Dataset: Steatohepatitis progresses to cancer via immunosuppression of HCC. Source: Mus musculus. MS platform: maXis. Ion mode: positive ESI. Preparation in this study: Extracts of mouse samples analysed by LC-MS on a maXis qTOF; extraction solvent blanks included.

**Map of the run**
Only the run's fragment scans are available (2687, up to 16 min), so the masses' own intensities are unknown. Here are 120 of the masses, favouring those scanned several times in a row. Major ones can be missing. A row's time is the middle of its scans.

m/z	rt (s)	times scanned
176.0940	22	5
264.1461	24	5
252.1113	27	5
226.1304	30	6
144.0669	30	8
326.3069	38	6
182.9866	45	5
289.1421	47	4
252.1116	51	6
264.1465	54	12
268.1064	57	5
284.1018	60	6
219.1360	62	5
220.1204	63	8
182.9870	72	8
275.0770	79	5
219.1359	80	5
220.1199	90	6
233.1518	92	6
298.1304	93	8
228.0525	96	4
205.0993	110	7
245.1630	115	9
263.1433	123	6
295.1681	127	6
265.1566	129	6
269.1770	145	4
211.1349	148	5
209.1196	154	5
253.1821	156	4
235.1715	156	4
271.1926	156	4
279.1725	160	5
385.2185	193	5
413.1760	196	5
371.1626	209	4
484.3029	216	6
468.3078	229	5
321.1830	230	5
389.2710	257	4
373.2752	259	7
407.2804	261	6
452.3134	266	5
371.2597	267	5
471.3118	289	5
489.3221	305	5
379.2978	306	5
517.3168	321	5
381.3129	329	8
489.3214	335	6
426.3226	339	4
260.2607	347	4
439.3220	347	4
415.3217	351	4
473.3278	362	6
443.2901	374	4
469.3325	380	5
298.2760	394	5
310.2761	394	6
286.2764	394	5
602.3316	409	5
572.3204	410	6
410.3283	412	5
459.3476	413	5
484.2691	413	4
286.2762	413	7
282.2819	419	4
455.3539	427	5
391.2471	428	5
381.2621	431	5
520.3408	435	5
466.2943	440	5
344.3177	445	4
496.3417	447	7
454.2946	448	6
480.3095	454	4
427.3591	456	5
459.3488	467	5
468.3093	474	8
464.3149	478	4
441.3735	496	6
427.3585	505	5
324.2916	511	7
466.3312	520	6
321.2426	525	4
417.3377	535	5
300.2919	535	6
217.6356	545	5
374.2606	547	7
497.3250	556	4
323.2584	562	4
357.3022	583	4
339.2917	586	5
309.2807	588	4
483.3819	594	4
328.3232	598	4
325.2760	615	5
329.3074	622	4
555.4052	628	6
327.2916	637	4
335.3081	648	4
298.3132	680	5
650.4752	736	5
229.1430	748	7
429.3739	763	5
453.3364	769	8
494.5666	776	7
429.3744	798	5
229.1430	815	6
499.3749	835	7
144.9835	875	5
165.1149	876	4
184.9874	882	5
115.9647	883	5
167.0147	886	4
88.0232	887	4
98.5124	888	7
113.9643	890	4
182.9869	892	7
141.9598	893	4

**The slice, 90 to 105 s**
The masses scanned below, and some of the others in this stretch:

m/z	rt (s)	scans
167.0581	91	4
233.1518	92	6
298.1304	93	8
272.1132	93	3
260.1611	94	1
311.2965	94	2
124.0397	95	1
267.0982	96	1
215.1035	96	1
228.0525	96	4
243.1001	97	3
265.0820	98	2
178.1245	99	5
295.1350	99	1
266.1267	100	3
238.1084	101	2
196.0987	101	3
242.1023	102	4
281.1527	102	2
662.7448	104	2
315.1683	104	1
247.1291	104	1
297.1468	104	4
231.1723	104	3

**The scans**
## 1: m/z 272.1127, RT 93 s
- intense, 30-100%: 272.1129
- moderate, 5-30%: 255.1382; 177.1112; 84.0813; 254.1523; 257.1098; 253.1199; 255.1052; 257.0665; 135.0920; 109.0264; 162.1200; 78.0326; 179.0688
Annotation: Best ion formula, uncertain: C10H19NNaO6+. Another ion of the same compound would help confirm this.

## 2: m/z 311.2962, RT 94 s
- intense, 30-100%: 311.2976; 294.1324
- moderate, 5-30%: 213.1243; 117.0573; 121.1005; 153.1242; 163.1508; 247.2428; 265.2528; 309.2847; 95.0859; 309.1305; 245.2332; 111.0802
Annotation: Composition C20H39O2+; not identified further. A better scan would help confirm this. Much of the strong signal is not assigned to this ion.

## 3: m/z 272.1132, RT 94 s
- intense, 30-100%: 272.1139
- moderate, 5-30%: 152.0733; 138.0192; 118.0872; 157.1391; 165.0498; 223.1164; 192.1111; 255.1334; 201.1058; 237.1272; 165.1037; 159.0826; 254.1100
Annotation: Best ion formula, uncertain: C10H19NNaO6+. Another ion of the same compound would help confirm this.

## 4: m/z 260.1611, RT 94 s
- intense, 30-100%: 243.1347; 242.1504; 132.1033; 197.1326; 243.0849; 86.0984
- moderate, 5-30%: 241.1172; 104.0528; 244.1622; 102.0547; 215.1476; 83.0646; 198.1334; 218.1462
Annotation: Candidate ion formulas, none certain: C11H22N3O4+, score 0.71. Top candidate: [M+H]+ of C11H21N3O4. If C11H22N3O4+: fragment formulas: 243.1347 C11H19N2O4+, 242.1504 C11H20N3O3+, 132.1033 C6H14NO2+, 102.0547 C4H8NO2+. Mass differences fit NH3 to 243.1347, H2O to 242.1504.

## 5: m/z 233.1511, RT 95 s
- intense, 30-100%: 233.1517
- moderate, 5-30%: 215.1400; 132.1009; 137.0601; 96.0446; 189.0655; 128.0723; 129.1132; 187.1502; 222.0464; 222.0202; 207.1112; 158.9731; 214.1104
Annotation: Best ion formula, uncertain: C10H21N2O4+.

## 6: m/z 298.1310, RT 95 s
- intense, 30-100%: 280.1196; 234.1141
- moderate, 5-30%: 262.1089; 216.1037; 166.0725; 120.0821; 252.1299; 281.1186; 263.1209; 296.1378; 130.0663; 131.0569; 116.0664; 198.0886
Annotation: Best ion formula, uncertain: C14H20NO6+. Estimated probability 0.58.
Assigned peaks:
  120.0821: C8H10N+
  130.0663: C9H8N+
  166.0725: C5H12NO5+
  216.1037: C13H14NO2+
  234.1141: C13H16NO3+
  262.1089: C14H16NO4+
  280.1196: C14H18NO5+

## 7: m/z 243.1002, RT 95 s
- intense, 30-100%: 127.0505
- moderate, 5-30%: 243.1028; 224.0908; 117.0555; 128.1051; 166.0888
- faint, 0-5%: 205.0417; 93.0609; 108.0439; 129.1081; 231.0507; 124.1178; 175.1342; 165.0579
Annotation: C10H15N2O5+; most likely C10H14N2O5 as [M+H]+. No structure assigned. A better scan would help confirm this. Estimated probability 0.83.
Structure candidates for C10H14N2O5 [M+H]+, most likely first:
  Thymidine, Cc1cn(C2CC(O)C(CO)O2)c(=O)[nH]c1=O 27%
  Cc1cn(C2OCC(O)C2CO)c(=O)nc1O 3%
  something else 70%
Assigned peaks:
  108.0439: C6H6NO+
  117.0555: C5H9O3+
  127.0505: C5H7N2O2+

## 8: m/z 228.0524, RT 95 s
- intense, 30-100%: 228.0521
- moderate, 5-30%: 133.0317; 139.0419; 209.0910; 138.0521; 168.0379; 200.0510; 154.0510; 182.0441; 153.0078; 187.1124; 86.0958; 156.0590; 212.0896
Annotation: Best ion formula, uncertain: C9H10NO6+. A better scan would help confirm this.

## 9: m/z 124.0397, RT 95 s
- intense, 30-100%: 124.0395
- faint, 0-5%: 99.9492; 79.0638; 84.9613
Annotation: Best ion formula, uncertain: C6H6NO2+.

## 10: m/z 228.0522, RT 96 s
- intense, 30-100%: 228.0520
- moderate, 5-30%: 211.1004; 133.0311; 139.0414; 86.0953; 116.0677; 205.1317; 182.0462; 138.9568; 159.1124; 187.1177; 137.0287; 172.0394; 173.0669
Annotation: Best ion formula, uncertain: C9H10NO6+. A better scan would help confirm this.

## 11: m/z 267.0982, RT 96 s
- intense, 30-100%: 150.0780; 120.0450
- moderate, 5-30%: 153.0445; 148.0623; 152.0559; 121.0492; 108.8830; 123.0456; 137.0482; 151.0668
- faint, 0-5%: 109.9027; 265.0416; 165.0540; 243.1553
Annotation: Best ion formula, uncertain: C12H15N2O5+. Estimated probability 0.69.
Structure candidates for C12H14N2O5 [M+H]+, most likely first:
  Aminobenzoyl-glutamate, Nc1ccc(C(=O)NC(CCC(=O)O)C(=O)O)cc1 25%
  something else 75%
Assigned peaks:
  120.0450: C7H6NO+
  123.0456: C7H7O2+
  148.0623: C5H10NO4+
  152.0559: C4H10NO5+
  165.0540: C9H9O3+

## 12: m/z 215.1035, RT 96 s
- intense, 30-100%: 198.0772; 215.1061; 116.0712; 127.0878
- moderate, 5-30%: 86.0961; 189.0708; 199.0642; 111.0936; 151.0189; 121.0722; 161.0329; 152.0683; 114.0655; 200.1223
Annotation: Candidate ion formulas, none certain: C9H15N2O4+, score 0.85. Top candidate: [M+H]+ of C9H14N2O4. If C9H15N2O4+: assigned ions: 198.0772 C9H12NO4+, 127.0878 C6H11N2O+, 116.0712 C5H10NO2+, 86.0961 C5H12N+. Mass differences fit NH3 to 198.0772.

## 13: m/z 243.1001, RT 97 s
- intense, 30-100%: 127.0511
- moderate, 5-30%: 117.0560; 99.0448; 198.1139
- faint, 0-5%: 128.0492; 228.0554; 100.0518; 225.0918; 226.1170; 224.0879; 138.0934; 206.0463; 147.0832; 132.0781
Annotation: [M+H]+ of C10H14N2O5, probably Thymidine, Cc1cn(C2CC(O)C(CO)O2)c(=O)[nH]c1=O. Estimated probability 0.81. Class: Pyrimidine nucleosides.
Structure candidates for C10H14N2O5 [M+H]+, most likely first:
  Thymidine, Cc1cn(C2CC(O)C(CO)O2)c(=O)[nH]c1=O 81%
  CC=C1C(=O)NC(=O)N1C1CC(O)C(CO)O1 4%
  something else 15%
Assigned peaks:
  99.0448: C5H7O2+
  117.0560: C5H9O3+ (*C1CC(O)C(CO)O1)
  127.0511: C5H7N2O2+ (*n1cc(C)c(=O)[nH]c1=O)

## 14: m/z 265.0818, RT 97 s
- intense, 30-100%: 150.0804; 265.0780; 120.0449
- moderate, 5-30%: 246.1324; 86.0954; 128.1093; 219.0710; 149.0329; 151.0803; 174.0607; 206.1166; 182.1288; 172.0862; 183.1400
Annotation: Appears at about the same time as scan 13, and together they fit one molecule, C10H14N2O5, as [M+H]+ there and [M+Na]+ here. The ion is then C10H14N2NaO5+.
Assigned peaks:
  86.0954: C5H12N+
  120.0449: C7H6NO+
  149.0329: C5H6N2NaO2+
  265.0780: precursor

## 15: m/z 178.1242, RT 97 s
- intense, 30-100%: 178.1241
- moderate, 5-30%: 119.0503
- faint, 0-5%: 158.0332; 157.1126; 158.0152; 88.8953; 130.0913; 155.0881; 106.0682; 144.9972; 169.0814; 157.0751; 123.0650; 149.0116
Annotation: Composition C11H16NO+; not identified further. A better scan would help confirm this.

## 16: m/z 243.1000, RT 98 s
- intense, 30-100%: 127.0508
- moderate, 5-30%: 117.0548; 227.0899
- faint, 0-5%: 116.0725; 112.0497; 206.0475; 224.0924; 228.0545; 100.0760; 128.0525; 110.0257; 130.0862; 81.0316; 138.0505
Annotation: C10H15N2O5+; most likely C10H14N2O5 as [M+H]+. No structure assigned. A better scan would help confirm this. Estimated probability 0.79.
Structure candidates for C10H14N2O5 [M+H]+, most likely first:
  Thymidine, Cc1cn(C2CC(O)C(CO)O2)c(=O)[nH]c1=O 13%
  Cc1cn(C2OCC(O)C2CO)c(=O)nc1O 4%
  something else 83%
Assigned peaks:
  100.0760: C5H10NO+
  116.0725: C5H10NO2+
  117.0548: C5H9O3+
  127.0508: C5H7N2O2+

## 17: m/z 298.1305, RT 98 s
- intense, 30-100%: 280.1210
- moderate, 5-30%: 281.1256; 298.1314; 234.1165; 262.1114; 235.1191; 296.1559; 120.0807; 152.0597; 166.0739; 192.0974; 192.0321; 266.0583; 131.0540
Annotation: C14H20NO6+; most likely C14H19NO6 as [M+H]+. No structure assigned. A better scan would help confirm this. Estimated probability 0.78.
Structure candidates for C14H19NO6 [M+H]+, most likely first:
  O=C(O)C(Cc1ccccc1)NCC(=O)C(O)C(O)CO 14%
  something else 86%
Assigned peaks:
  120.0807: C8H10N+
  280.1210: C14H18NO5+
  298.1314: precursor

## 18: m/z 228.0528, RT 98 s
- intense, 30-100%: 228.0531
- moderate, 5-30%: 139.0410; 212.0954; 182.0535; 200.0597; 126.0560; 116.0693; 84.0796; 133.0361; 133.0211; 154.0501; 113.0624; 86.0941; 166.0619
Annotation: Composition C9H10NO6+; not identified further. A better scan would help confirm this.

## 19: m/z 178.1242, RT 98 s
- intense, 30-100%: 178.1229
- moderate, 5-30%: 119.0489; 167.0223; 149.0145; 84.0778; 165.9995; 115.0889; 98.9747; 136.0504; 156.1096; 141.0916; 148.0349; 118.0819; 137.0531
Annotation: Composition C11H16NO+; not identified further. A better scan would help confirm this.

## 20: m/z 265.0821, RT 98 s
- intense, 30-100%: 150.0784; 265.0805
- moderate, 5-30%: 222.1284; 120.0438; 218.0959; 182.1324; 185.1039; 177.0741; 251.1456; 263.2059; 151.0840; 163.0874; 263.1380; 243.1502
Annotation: Appears at about the same time as scan 13, and the two masses fit one molecule, C10H14N2O5, as [M+H]+ there and [M+Na]+ here. That would make the ion C10H14N2NaO5+.
Assigned peaks:
  163.0874: C9H11N2O+
  265.0805: precursor

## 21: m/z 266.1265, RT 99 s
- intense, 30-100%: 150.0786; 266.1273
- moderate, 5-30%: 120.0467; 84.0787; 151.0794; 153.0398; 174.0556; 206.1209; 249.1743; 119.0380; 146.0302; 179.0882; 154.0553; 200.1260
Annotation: Best ion formula, uncertain: C11H16N5O3+. A better scan would help confirm this. Estimated probability 0.79.
Assigned peaks:
  150.0786: C6H8N5+
  153.0398: C5H5N4O2+
  266.1273: precursor

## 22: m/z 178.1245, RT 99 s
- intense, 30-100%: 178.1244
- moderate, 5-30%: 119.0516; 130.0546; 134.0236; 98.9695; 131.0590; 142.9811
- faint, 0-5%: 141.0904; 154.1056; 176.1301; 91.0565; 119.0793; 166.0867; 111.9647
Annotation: Composition C11H16NO+; not identified further. A better scan would help confirm this.

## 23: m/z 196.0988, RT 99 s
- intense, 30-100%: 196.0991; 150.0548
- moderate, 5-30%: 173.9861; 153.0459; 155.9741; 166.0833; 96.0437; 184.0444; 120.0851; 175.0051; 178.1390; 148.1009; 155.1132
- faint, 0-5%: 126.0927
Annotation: Composition C10H14NO3+; not identified further. A better scan would help confirm this.

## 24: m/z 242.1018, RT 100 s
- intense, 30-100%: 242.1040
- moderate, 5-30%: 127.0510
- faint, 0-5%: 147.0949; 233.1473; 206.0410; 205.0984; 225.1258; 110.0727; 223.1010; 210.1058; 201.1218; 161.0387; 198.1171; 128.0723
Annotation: Best ion formula, uncertain: C11H16NO5+. A better scan would help confirm this.

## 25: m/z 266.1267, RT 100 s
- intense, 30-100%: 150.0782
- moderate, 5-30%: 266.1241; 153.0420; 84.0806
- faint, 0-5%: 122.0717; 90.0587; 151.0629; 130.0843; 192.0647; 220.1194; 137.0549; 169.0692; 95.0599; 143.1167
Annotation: Best ion formula, uncertain: C11H16N5O3+. A better scan would help confirm this. Estimated probability 0.79.
Assigned peaks:
  84.0806: C5H10N+
  122.0717: C6H8N3+
  150.0782: C6H8N5+
  151.0629: C6H7N4O+
  153.0420: C5H5N4O2+
  220.1194: C10H14N5O+
  266.1241: precursor

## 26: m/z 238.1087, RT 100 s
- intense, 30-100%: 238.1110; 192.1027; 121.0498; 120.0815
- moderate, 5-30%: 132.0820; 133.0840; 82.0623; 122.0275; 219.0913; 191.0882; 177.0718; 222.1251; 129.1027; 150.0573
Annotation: Candidate ion formulas, none certain: C12H16NO4+, score 0.80. Top candidate: [M+H]+ of C12H15NO4. If C12H16NO4+: assigned product ions: 192.1027 C11H14NO2+, 132.0820 C9H10N+, 121.0498 C4H9O4+, 120.0815 C8H10N+. Mass differences fit CH2O2 to 192.1027.

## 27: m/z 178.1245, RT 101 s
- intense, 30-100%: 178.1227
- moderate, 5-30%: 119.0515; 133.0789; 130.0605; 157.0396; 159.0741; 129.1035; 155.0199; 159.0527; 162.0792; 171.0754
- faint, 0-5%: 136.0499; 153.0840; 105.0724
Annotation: Best ion formula, uncertain: C11H16NO+. A better scan would help confirm this.

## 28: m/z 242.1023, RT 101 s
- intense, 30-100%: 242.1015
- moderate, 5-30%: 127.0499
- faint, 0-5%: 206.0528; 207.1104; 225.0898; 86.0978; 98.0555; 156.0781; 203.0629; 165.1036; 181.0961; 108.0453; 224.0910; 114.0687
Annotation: Best ion formula, uncertain: C11H16NO5+. A better scan would help confirm this.

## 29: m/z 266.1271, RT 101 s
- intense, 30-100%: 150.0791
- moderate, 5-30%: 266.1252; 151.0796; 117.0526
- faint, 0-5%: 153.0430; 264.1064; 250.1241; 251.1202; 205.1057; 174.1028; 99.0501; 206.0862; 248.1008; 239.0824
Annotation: Best ion formula, uncertain: C11H16N5O3+. A better scan would help confirm this. Estimated probability 0.79.

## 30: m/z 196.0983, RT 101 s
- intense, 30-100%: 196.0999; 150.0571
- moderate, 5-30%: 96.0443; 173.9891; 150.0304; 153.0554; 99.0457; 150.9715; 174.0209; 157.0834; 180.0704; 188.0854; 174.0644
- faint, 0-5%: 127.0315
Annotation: Mass differences fit C2H6O to 150.0571. By mass alone: 99.0457 C5H7O2+.

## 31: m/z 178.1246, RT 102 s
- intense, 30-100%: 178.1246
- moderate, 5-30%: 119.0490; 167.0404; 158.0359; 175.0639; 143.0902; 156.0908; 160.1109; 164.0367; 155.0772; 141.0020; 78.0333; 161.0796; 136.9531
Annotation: Best ion formula, uncertain: C11H16NO+. A better scan would help confirm this.

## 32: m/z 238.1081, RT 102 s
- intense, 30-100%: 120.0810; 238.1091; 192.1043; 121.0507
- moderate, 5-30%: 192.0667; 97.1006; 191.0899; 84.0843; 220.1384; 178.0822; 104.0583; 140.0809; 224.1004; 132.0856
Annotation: C12H16NO4+; most likely C12H15NO4 as [M+H]+. No structure assigned. Estimated probability 0.86. Class: Carboxylic acids and derivatives.
Structure candidates for C12H15NO4 [M+H]+, most likely first:
  N-lactoyl-phenylalanine, CC(O)C(=O)NC(Cc1ccccc1)C(=O)O 13%
  2-[(2-methoxyacetyl)amino]-3-phenylpropanoic acid, COCC(=O)NC(Cc1ccccc1)C(=O)O 7%
  something else 80%
Assigned peaks:
  97.1006: C7H13+
  120.0810: C8H10N+
  121.0507: C4H9O4+
  192.0667: C10H10NO3+
  192.1043: C11H14NO2+
  238.1091: precursor

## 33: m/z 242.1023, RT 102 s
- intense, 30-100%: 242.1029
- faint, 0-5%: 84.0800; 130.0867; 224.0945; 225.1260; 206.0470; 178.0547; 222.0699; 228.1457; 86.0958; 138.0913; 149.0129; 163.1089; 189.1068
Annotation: Best ion formula, uncertain: C11H16NO5+. A better scan would help confirm this.

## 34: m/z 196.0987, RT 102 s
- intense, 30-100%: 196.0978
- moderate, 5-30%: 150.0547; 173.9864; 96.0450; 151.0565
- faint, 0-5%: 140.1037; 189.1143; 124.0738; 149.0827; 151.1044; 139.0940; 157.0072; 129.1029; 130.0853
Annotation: Composition C10H14NO3+; not identified further. A better scan would help confirm this.

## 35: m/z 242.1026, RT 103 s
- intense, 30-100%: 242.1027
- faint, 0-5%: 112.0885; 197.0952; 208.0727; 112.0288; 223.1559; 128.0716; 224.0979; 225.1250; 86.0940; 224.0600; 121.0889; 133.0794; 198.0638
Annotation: Best ion formula, uncertain: C11H16NO5+. A better scan would help confirm this.

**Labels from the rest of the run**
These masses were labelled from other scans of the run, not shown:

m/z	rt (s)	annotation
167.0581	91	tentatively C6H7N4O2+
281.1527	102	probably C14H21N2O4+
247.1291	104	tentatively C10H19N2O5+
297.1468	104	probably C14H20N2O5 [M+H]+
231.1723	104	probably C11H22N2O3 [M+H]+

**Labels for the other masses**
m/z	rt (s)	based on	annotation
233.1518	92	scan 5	tentatively C10H21N2O4+
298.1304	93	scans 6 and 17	probably C14H19NO6 [M+H]+
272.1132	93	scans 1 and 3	tentatively C10H19NNaO6+
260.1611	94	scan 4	no label
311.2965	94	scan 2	probably C20H39O2+ (the spectrum may be mixed)
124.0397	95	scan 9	tentatively C6H6NO2+
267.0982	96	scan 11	tentatively C12H15N2O5+
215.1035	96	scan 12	no label
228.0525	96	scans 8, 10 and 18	tentatively C9H10NO6+
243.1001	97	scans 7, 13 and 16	likely Thymidine, C10H14N2O5 [M+H]+
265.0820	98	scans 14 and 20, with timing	probably [M+Na]+ of the molecule that gives 243.1001 (likely Thymidine)
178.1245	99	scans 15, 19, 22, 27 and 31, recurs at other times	probably C11H16NO+ (perhaps background, or a peak's tail)
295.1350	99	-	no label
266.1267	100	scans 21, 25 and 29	tentatively C11H16N5O3+
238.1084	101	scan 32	probably C12H15NO4 [M+H]+
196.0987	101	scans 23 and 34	probably C10H14NO3+
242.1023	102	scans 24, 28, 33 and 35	tentatively C11H16NO5+
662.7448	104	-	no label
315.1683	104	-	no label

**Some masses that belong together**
- At 97 s, 2 masses probably come from one molecule, likely Thymidine (C10H14N2O5): 243.1001 [M+H]+ and 265.0820 [M+Na]+.